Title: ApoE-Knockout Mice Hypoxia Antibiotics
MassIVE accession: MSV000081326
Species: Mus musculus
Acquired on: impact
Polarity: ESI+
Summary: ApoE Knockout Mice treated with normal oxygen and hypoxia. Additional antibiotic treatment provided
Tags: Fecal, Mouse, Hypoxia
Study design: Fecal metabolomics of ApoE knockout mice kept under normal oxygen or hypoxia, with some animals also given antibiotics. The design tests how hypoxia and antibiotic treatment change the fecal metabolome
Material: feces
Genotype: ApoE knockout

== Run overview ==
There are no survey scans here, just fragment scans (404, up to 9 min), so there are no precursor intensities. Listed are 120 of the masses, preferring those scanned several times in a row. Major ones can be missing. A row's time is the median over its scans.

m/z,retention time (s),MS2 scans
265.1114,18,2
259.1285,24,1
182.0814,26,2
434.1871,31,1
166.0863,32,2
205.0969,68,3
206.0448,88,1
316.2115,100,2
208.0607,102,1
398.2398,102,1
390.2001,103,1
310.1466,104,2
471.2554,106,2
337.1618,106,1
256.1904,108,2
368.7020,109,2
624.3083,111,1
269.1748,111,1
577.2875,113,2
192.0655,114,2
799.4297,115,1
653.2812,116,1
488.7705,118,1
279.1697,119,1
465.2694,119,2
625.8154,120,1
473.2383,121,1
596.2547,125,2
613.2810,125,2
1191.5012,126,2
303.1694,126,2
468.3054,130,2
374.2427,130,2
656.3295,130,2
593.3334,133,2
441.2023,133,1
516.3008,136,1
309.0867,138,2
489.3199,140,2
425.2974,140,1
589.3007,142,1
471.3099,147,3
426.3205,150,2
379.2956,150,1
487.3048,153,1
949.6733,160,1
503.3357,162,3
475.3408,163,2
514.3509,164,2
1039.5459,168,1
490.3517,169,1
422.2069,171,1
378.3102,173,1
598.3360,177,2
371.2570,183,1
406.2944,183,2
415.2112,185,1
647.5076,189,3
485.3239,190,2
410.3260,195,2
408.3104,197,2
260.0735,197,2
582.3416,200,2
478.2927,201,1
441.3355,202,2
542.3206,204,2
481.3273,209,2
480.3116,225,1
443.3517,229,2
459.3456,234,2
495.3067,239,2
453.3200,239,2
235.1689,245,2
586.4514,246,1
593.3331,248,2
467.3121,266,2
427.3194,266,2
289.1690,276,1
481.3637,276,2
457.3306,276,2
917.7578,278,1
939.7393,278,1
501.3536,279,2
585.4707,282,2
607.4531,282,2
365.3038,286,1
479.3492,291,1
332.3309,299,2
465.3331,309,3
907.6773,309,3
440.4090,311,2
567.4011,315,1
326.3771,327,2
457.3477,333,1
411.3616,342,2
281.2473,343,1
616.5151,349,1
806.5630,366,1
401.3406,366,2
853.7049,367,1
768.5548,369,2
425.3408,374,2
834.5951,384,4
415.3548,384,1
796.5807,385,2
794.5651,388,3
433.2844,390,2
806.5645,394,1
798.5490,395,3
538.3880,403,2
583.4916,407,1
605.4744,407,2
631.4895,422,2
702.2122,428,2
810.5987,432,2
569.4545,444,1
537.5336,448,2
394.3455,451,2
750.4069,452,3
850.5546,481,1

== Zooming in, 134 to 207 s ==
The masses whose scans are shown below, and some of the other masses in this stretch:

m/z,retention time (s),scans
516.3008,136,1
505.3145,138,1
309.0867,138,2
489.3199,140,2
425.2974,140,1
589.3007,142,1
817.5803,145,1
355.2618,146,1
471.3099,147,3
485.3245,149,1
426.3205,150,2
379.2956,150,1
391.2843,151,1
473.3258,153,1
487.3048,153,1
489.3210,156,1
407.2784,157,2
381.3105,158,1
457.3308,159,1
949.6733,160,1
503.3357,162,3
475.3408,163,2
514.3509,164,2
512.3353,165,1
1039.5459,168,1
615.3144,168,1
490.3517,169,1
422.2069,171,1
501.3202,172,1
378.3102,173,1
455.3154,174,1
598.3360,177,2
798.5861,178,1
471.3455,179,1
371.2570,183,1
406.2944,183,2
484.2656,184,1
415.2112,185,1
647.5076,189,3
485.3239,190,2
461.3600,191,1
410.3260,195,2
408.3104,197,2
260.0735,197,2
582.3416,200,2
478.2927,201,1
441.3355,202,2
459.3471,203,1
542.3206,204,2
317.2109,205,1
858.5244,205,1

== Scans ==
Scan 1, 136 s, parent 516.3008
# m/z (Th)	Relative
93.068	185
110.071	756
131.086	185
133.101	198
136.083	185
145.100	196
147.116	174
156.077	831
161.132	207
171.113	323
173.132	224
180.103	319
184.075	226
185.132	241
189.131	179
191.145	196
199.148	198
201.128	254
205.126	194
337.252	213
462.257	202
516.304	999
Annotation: By mass alone: 161.132 C12H17+, 133.101 C10H13+, 131.086 C10H11+, 110.071 C5H8N3+. Commonly read as 110.071 (histidine immonium), though other structures fit.

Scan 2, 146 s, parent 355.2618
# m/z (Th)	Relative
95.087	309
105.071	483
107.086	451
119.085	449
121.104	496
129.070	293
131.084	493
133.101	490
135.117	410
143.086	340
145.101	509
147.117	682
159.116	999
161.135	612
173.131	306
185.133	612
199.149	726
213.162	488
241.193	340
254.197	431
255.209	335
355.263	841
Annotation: The ion is C24H35O2+. Estimated probability 0.98. Likely class: Steroids and steroid derivatives. May be an in-source fragment.
Peak assignments:
355.263: precursor
255.209: C19H27+
213.162: C16H21+
199.149: C15H19+
185.133: C14H17+
159.116: C12H15+
147.117: C11H15+
145.101: C11H13+
143.086: C11H11+
135.117: C10H15+
133.101: C10H13+
129.070: C10H9+
119.085: C9H11+
107.086: C8H11+
105.071: C8H9+

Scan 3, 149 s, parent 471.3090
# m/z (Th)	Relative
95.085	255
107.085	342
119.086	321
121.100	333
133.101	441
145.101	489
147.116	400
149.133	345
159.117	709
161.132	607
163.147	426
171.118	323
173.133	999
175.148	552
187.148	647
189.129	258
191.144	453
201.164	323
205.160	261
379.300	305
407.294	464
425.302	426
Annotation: The ion is C29H43O5+. Estimated probability 1.00.
Peak assignments:
425.302: C28H41O3+ loss of CH2O2
407.294: C28H39O2+ loss of CH2O2 + H2O
379.300: C27H39O+ loss of C2H4O4
205.160: C14H21O+
201.164: C15H21+
191.144: C13H19O+
189.129: C13H17O+
187.148: C14H19+
175.148: C13H19+
173.133: C13H17+
171.118: C13H15+
163.147: C12H19+
161.132: C12H17+
159.117: C12H15+
149.133: C11H17+
147.116: C11H15+
145.101: C11H13+
133.101: C10H13+
121.100: C9H13+
119.086: C9H11+
107.085: C8H11+
95.085: C7H11+

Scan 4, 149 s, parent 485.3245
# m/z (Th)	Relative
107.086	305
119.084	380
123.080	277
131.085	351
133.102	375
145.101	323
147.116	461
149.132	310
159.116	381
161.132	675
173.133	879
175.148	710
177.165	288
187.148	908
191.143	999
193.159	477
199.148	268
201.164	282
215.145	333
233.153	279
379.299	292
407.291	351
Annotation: Likely formula C30H44O5 ([M+H]+, ion C30H45O5+). Estimated probability 0.84.
Peak assignments:
407.291: C28H39O2+ loss of C2H6O3
379.299: C27H39O+
233.153: C15H21O2+
201.164: C15H21+
199.148: C15H19+
193.159: C13H21O+
191.143: C13H19O+
187.148: C14H19+
177.165: C13H21+
175.148: C13H19+
173.133: C13H17+
161.132: C12H17+
159.116: C12H15+
149.132: C11H17+
147.116: C11H15+
145.101: C11H13+
133.102: C10H13+
131.085: C10H11+
123.080: C8H11O+
119.084: C9H11+
107.086: C8H11+

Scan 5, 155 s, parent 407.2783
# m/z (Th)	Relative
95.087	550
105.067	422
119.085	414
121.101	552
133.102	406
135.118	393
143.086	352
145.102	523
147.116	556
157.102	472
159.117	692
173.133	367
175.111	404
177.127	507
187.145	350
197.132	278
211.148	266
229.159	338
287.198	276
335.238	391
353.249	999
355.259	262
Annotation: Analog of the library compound (CC(CCC(=O)O)C1CCC2C3CC(=O)C4CC(=O)CCC4(C)C3CCC12C); mass difference +18.0106, +H2O. That gives C24H39O5+. Probably water added: a hydrated form, or a less dehydrated ion of the same compound; the site is not known. Treat the relationship as a lead only.
Peak assignments:
353.249: C24H33O2+ loss of 3 H2O
335.238: C24H31O+
229.159: C16H21O+
211.148: C16H19+
197.132: C15H17+
177.127: C12H17O+
175.111: C12H15O+
173.133: C13H17+
159.117: C12H15+
157.102: C12H13+
147.116: C11H15+
145.102: C11H13+
143.086: C11H11+
135.118: C10H15+
133.102: C10H13+
121.101: C9H13+
119.085: C9H11+
95.087: C7H11+

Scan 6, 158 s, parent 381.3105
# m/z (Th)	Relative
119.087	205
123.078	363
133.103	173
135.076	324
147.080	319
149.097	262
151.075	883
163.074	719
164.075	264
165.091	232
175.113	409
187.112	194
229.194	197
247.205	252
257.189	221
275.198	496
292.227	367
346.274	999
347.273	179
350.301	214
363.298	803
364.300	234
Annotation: Ion formula probably C22H41N2O3+. Estimated probability 0.55.
Peak assignments:
363.298: C22H39N2O2+ loss of H2O
346.274: C22H36NO2+ loss of H2O + NH3
292.227: C18H30NO2+ loss of C4H11NO
247.205: C17H27O+
187.112: C13H15O+
175.113: C12H15O+
165.091: C10H13O2+
163.074: C10H11O2+
151.075: C9H11O2+
149.097: C10H13O+
147.080: C10H11O+
135.076: C4H11N2O3+

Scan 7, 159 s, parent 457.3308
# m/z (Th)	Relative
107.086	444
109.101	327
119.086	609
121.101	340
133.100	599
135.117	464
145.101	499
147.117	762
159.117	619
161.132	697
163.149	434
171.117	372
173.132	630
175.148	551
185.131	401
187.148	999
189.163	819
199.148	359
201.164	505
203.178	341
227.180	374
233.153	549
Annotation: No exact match. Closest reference: Platanic acid, CC(=O)C1CCC2(C(=O)O)CCC3(C)C(CCC4C5(C)CCC(O)C(C)(C)C5CCC43C)C12 ([M+H]+ 459.3469), shifted by -2.0157 (-H2). So [M+H]+ of C29H44O4. The formula is firmer than the structure.
Peak assignments:
233.153: C15H21O2+
203.178: C15H23+
201.164: C15H21+
199.148: C15H19+
189.163: C14H21+
187.148: C14H19+
185.131: C14H17+
175.148: C13H19+
173.132: C13H17+
171.117: C13H15+
163.149: C12H19+
161.132: C12H17+
159.117: C12H15+
147.117: C11H15+
145.101: C11H13+
135.117: C10H15+
133.100: C10H13+
121.101: C9H13+
119.086: C9H11+
109.101: C8H13+
107.086: C8H11+

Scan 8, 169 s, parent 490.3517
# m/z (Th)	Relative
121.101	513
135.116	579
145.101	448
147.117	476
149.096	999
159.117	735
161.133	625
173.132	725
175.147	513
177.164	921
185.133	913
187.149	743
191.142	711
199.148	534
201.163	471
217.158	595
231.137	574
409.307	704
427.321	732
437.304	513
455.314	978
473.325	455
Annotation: The ion is C29H48NO5+. Estimated probability 0.97.
Peak assignments:
473.325: C29H45O5+ loss of NH3
455.314: C29H43O4+ loss of H2O + NH3
437.304: C29H41O3+ loss of 2 H2O + NH3
427.321: C28H43O3+ loss of CH5NO2
231.137: C15H19O2+
217.158: C15H21O+
201.163: C15H21+
199.148: C15H19+
191.142: C13H19O+
187.149: C14H19+
185.133: C14H17+
177.164: C13H21+
175.147: C13H19+
173.132: C13H17+
161.133: C12H17+
159.117: C12H15+
149.096: C10H13O+
147.117: C11H15+
145.101: C11H13+
135.116: C10H15+
121.101: C9H13+

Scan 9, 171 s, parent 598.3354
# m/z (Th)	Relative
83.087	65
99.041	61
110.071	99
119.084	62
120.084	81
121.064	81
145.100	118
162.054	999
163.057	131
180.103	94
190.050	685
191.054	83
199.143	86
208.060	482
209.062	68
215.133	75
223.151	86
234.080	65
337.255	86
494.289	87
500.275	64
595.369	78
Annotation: By mass alone: 83.087 C6H11+.

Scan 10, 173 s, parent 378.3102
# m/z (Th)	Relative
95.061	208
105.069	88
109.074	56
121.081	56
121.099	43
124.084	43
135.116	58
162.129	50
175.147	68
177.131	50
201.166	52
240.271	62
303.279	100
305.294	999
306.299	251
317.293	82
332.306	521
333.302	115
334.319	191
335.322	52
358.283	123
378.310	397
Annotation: Likely formula C22H39N3O2 ([M+H]+, ion C22H40N3O2+). Estimated probability 0.92. Likely class: Carboxylic acids and derivatives.
Structure candidates for C22H39N3O2 [M+H]+, most likely first:
CCCCCCCCCCCCCCCC1NC(C(=O)O)Cc2[nH]cnc21 (in silico), p=0.19
not listed, p=0.81
Peak assignments:
378.310: precursor
334.319: C21H40N3+ loss of CO2
332.306: C21H38N3+ loss of CH2O2
317.293: C21H37N2+ loss of CH3NO2
305.294: C20H37N2+ loss of C2H3NO2
303.279: C20H35N2+ loss of C2H5NO2
162.129: C11H16N+
135.116: C10H15+
105.069: C8H9+
95.061: C5H7N2+

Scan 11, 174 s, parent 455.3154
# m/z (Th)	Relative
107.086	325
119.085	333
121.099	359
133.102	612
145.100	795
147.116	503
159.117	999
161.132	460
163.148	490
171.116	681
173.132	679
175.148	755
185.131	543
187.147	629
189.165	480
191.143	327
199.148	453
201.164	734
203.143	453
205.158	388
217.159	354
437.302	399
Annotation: Level 3: related to the [M+H-H2O]+ ion of Asiatic Acid, CC1CCC2(C(=O)O)CCC3(C)C(=CCC4C5(C)CC(O)C(O)C(C)(CO)C5CCC43C)C2C1C, with -CH4 (-16.0313 Da). Ion formula C29H43O4+. The link is tentative.
Peak assignments:
437.302: C29H41O3+ loss of H2O
205.158: C14H21O+
203.143: C14H19O+
201.164: C15H21+
199.148: C15H19+
191.143: C13H19O+
189.165: C14H21+
187.147: C14H19+
175.148: C13H19+
173.132: C13H17+
163.148: C12H19+
161.132: C12H17+
159.117: C12H15+
147.116: C11H15+
145.100: C11H13+
133.102: C10H13+
119.085: C9H11+
107.086: C8H11+

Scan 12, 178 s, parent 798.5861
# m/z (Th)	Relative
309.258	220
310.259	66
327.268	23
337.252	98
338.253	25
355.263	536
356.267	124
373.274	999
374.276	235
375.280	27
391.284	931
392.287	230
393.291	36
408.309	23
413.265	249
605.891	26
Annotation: The ion is C48H80NO8+. Another ion of the same compound would help confirm this. Estimated probability 0.98.
Peak assignments:
391.284: C24H39O4+
373.274: C24H37O3+
355.263: C24H35O2+
337.252: C24H33O+
309.258: C23H33+

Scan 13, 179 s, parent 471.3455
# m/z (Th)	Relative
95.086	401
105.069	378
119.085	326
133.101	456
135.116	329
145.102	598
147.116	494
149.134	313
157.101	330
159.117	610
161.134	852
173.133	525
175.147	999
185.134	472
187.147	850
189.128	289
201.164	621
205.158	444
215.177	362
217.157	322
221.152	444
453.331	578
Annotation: Likely formula C30H46O4 ([M+H]+, ion C30H47O4+). Estimated probability 0.90. Likely class: Prenol lipids.
Peak assignments:
221.152: C14H21O2+
217.157: C15H21O+
205.158: C14H21O+
201.164: C15H21+
189.128: C13H17O+
187.147: C14H19+
175.147: C13H19+
173.133: C13H17+
159.117: C12H15+
157.101: C12H13+
145.102: C11H13+
135.116: C10H15+
133.101: C10H13+
119.085: C9H11+
105.069: C8H9+
95.086: C7H11+

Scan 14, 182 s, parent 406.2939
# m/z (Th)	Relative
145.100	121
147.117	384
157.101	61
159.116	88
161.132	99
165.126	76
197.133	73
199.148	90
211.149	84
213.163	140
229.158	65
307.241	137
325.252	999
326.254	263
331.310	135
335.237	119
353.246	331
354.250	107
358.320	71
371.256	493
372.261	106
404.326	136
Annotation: Likely formula C24H36O4 ([M+NH4]+, ion C24H40NO4+). Estimated probability 0.95. Likely class: Steroids and steroid derivatives.
Structure candidates for C24H36O4 [M+NH4]+, most likely first:
3,12-Diketocholanic acid, CC(CCC(=O)O)C1CCC2C3CCC4CC(=O)CCC4(C)C3CC(=O)C12C, p=0.45
3,7-Diketocholanic acid, CC(CCC(=O)O)C1CCC2C3C(=O)CC4CC(=O)CCC4(C)C3CCC12C, p=0.07
not listed, p=0.48
Peak assignments:
371.256: C24H35O3+ loss of H2O + NH3
353.246: C24H33O2+ loss of 2 H2O + NH3
335.237: C24H31O+
325.252: C23H33O+
307.241: C23H31+
229.158: C16H21O+
213.163: C16H21+
211.149: C16H19+
199.148: C15H19+
197.133: C15H17+
165.126: C11H17O+
161.132: C12H17+
159.116: C12H15+
157.101: C12H13+
147.117: C11H15+
145.100: C11H13+

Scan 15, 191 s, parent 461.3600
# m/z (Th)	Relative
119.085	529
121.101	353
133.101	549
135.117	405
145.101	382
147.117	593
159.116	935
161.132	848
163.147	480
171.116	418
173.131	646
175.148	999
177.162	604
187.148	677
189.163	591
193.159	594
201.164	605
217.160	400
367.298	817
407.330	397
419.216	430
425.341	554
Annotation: Likely formula C29H48O4 ([M+H]+, ion C29H49O4+). Estimated probability 0.76.
Peak assignments:
425.341: C29H45O2+ loss of 2 H2O
407.330: C29H43O+ loss of 3 H2O
367.298: C26H39O+
217.160: C15H21O+
201.164: C15H21+
193.159: C13H21O+
189.163: C14H21+
187.148: C14H19+
175.148: C13H19+
171.116: C13H15+
163.147: C12H19+
161.132: C12H17+
159.116: C12H15+
147.117: C11H15+
145.101: C11H13+
135.117: C10H15+
133.101: C10H13+
121.101: C9H13+
119.085: C9H11+

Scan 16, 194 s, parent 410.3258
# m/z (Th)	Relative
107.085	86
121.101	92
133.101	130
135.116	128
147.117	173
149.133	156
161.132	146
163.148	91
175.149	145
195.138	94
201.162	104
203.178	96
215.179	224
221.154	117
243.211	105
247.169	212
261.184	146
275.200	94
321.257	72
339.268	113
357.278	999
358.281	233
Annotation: Tentative: Deoxycholic acid (C24H40O4, [M+NH4]+), CC(CCC(=O)O)C1CCC2C3CCC4CC(O)CCC4(C)C3CC(O)C12C, or a close isomer. Alternative with the same formula: ChenoDeoxyCholic acid (CC(CCC(=O)O)C1CCC2C3C(O)CC4CC(O)CCC4(C)C3CCC12C). Belongs to Lipids and lipid-like molecules / Steroids and steroid derivatives.
Peak assignments:
357.278: C24H37O2+ loss of 2 H2O + NH3
339.268: C24H35O+
321.257: C24H33+
221.154: C14H21O2+
215.179: C16H23+
201.162: C15H21+
195.138: C12H19O2+
175.149: C13H19+
163.148: C12H19+
161.132: C12H17+
149.133: C11H17+
147.117: C11H15+
135.116: C10H15+
133.101: C10H13+
121.101: C9H13+
107.085: C8H11+

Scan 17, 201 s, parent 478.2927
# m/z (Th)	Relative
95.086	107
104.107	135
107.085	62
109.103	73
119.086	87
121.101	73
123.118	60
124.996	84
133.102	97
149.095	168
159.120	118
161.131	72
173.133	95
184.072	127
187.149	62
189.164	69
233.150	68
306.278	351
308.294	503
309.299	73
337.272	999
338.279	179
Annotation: The ion is C23H45NO7P+. Estimated probability 0.97. Likely class: Glycerophospholipids.
Peak assignments:
337.272: C21H37O3+
308.294: C20H38NO+
306.278: C20H36NO+
189.164: C14H21+
187.149: C14H19+
173.133: C13H17+
149.095: C10H13O+
133.102: C10H13+
123.118: C9H15+
121.101: C9H13+
119.086: C9H11+
107.085: C8H11+
104.107: C5H14NO+
95.086: C7H11+

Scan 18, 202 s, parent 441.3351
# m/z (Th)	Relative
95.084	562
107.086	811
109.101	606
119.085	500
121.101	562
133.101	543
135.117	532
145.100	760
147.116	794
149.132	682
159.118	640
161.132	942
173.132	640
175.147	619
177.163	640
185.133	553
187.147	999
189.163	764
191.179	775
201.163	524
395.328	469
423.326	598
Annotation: The ion is C29H45O3+. Estimated probability 1.00.
Peak assignments:
423.326: C29H43O2+ loss of H2O
395.328: C28H43O+ loss of CH2O2
201.163: C15H21+
191.179: C14H23+
189.163: C14H21+
187.147: C14H19+
185.133: C14H17+
177.163: C13H21+
175.147: C13H19+
173.132: C13H17+
161.132: C12H17+
149.132: C11H17+
147.116: C11H15+
135.117: C10H15+
133.101: C10H13+
121.101: C9H13+
119.085: C9H11+
109.101: C8H13+
107.086: C8H11+
95.084: C7H11+

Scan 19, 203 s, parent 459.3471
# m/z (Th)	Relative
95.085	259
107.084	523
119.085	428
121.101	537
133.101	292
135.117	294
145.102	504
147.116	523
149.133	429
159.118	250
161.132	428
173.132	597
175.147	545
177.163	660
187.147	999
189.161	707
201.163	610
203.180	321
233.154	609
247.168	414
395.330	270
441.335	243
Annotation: Likely formula C29H46O4 ([M+H]+, ion C29H47O4+). Estimated probability 0.96. Likely class: Prenol lipids.
Peak assignments:
441.335: C29H45O3+ loss of H2O
395.330: C28H43O+ loss of CH2O2 + H2O
247.168: C16H23O2+
233.154: C15H21O2+
203.180: C15H23+
201.163: C15H21+
187.147: C14H19+
177.163: C13H21+
175.147: C13H19+
173.132: C13H17+
161.132: C12H17+
159.118: C12H15+
149.133: C11H17+
147.116: C11H15+
145.102: C11H13+
135.117: C10H15+
133.101: C10H13+
121.101: C9H13+
119.085: C9H11+
95.085: C7H11+

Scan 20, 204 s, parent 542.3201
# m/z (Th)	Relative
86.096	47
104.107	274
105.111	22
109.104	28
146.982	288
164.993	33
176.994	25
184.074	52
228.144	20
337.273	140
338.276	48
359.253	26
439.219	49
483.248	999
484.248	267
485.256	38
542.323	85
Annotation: The ion is C26H50NNaO7P+. Estimated probability 0.99. Likely class: Glycerophospholipids.
Peak assignments:
542.323: precursor
483.248: C23H41NaO7P+ loss of C3H9N
439.219: C21H37NaO6P+
146.982: C2H5NaO4P+
104.107: C5H14NO+
86.096: C5H12N+

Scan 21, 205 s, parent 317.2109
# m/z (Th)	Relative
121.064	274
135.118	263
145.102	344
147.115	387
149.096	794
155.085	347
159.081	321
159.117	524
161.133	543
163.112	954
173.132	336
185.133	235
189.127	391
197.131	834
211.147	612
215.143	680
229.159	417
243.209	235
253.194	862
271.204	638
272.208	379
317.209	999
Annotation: The ion is C20H29O3+. Estimated probability 1.00.
Peak assignments:
317.209: precursor
271.204: C19H27O+ loss of CH2O2
253.194: C19H25+ loss of CH2O2 + H2O
243.209: C18H27+ loss of C2H2O3
229.159: C16H21O+ loss of C4H8O2
215.143: C15H19O+
211.147: C16H19+
197.131: C15H17+
189.127: C13H17O+
185.133: C14H17+
173.132: C13H17+
163.112: C11H15O+
161.133: C12H17+
159.117: C12H15+
159.081: C11H11O+
155.085: C12H11+
149.096: C10H13O+
145.102: C11H13+
135.118: C10H15+
121.064: C8H9O+

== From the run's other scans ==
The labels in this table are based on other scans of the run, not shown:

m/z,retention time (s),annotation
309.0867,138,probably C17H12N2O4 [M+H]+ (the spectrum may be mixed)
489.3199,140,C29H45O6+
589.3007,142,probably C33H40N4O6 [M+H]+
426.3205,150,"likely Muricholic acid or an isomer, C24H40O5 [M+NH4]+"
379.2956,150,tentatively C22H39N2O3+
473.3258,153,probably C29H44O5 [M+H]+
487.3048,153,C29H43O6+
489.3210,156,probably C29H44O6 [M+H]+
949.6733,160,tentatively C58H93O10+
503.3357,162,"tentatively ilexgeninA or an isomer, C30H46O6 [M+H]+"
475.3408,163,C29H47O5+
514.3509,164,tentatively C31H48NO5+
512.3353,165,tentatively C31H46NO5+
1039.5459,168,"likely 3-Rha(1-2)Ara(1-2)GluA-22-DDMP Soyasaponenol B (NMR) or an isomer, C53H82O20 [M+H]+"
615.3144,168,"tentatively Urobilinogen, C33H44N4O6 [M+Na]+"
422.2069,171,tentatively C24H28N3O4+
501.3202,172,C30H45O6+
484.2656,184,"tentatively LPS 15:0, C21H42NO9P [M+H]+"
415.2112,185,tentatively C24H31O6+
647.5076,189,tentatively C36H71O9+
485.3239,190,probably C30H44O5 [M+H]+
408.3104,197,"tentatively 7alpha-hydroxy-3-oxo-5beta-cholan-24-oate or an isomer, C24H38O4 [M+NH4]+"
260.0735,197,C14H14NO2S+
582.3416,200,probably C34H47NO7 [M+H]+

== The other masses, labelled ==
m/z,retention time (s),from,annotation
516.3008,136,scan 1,not assigned
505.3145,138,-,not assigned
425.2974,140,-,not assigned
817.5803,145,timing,probably [2M+H]+ of the molecule that gives 426.3205 (likely Muricholic acid or an isomer)
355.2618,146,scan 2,C24H35O2+
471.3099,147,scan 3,C29H43O5+
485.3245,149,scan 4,probably C30H44O5 [M+H]+
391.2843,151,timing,probably [M+H-H2O]+ of the molecule that gives 426.3205 (likely Muricholic acid or an isomer)
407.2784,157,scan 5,C24H39O5+
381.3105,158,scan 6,tentatively C22H41N2O3+
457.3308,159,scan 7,probably C29H44O4 [M+H]+
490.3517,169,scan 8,C29H48NO5+
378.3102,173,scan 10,probably C22H39N3O2 [M+H]+
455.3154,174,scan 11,C29H43O4+
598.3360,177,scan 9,not assigned
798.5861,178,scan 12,probably C48H80NO8+
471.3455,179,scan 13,probably C30H46O4 [M+H]+
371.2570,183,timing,probably [M+H-H2O]+ of the molecule that gives 406.2944 (C24H36O4)
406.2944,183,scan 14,probably C24H36O4 [M+NH4]+
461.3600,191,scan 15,probably C29H48O4 [M+H]+
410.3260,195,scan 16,"tentatively Deoxycholic acid or an isomer, C24H40O4 [M+NH4]+"
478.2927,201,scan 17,C23H45NO7P+
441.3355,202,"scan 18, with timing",probably [M+H-H2O]+ of the molecule that gives 459.3471 (C29H46O4)
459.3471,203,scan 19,probably C29H46O4 [M+H]+
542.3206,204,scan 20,C26H50NNaO7P+
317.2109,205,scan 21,C20H29O3+
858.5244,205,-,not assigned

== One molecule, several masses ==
- At 150 s, 3 masses probably come from one molecule, likely Muricholic acid or an isomer (C24H40O5): 426.3205 [M+NH4]+, 391.2843 [M+H-H2O]+ and 817.5803 [2M+H]+.
- At 183 s, 2 masses probably come from one molecule, C24H36O4: 406.2944 [M+NH4]+ and 371.2570 [M+H-H2O]+.
- At 203 s, 2 masses probably come from one molecule, C29H46O4: 459.3471 [M+H]+ and 441.3355 [M+H-H2O]+.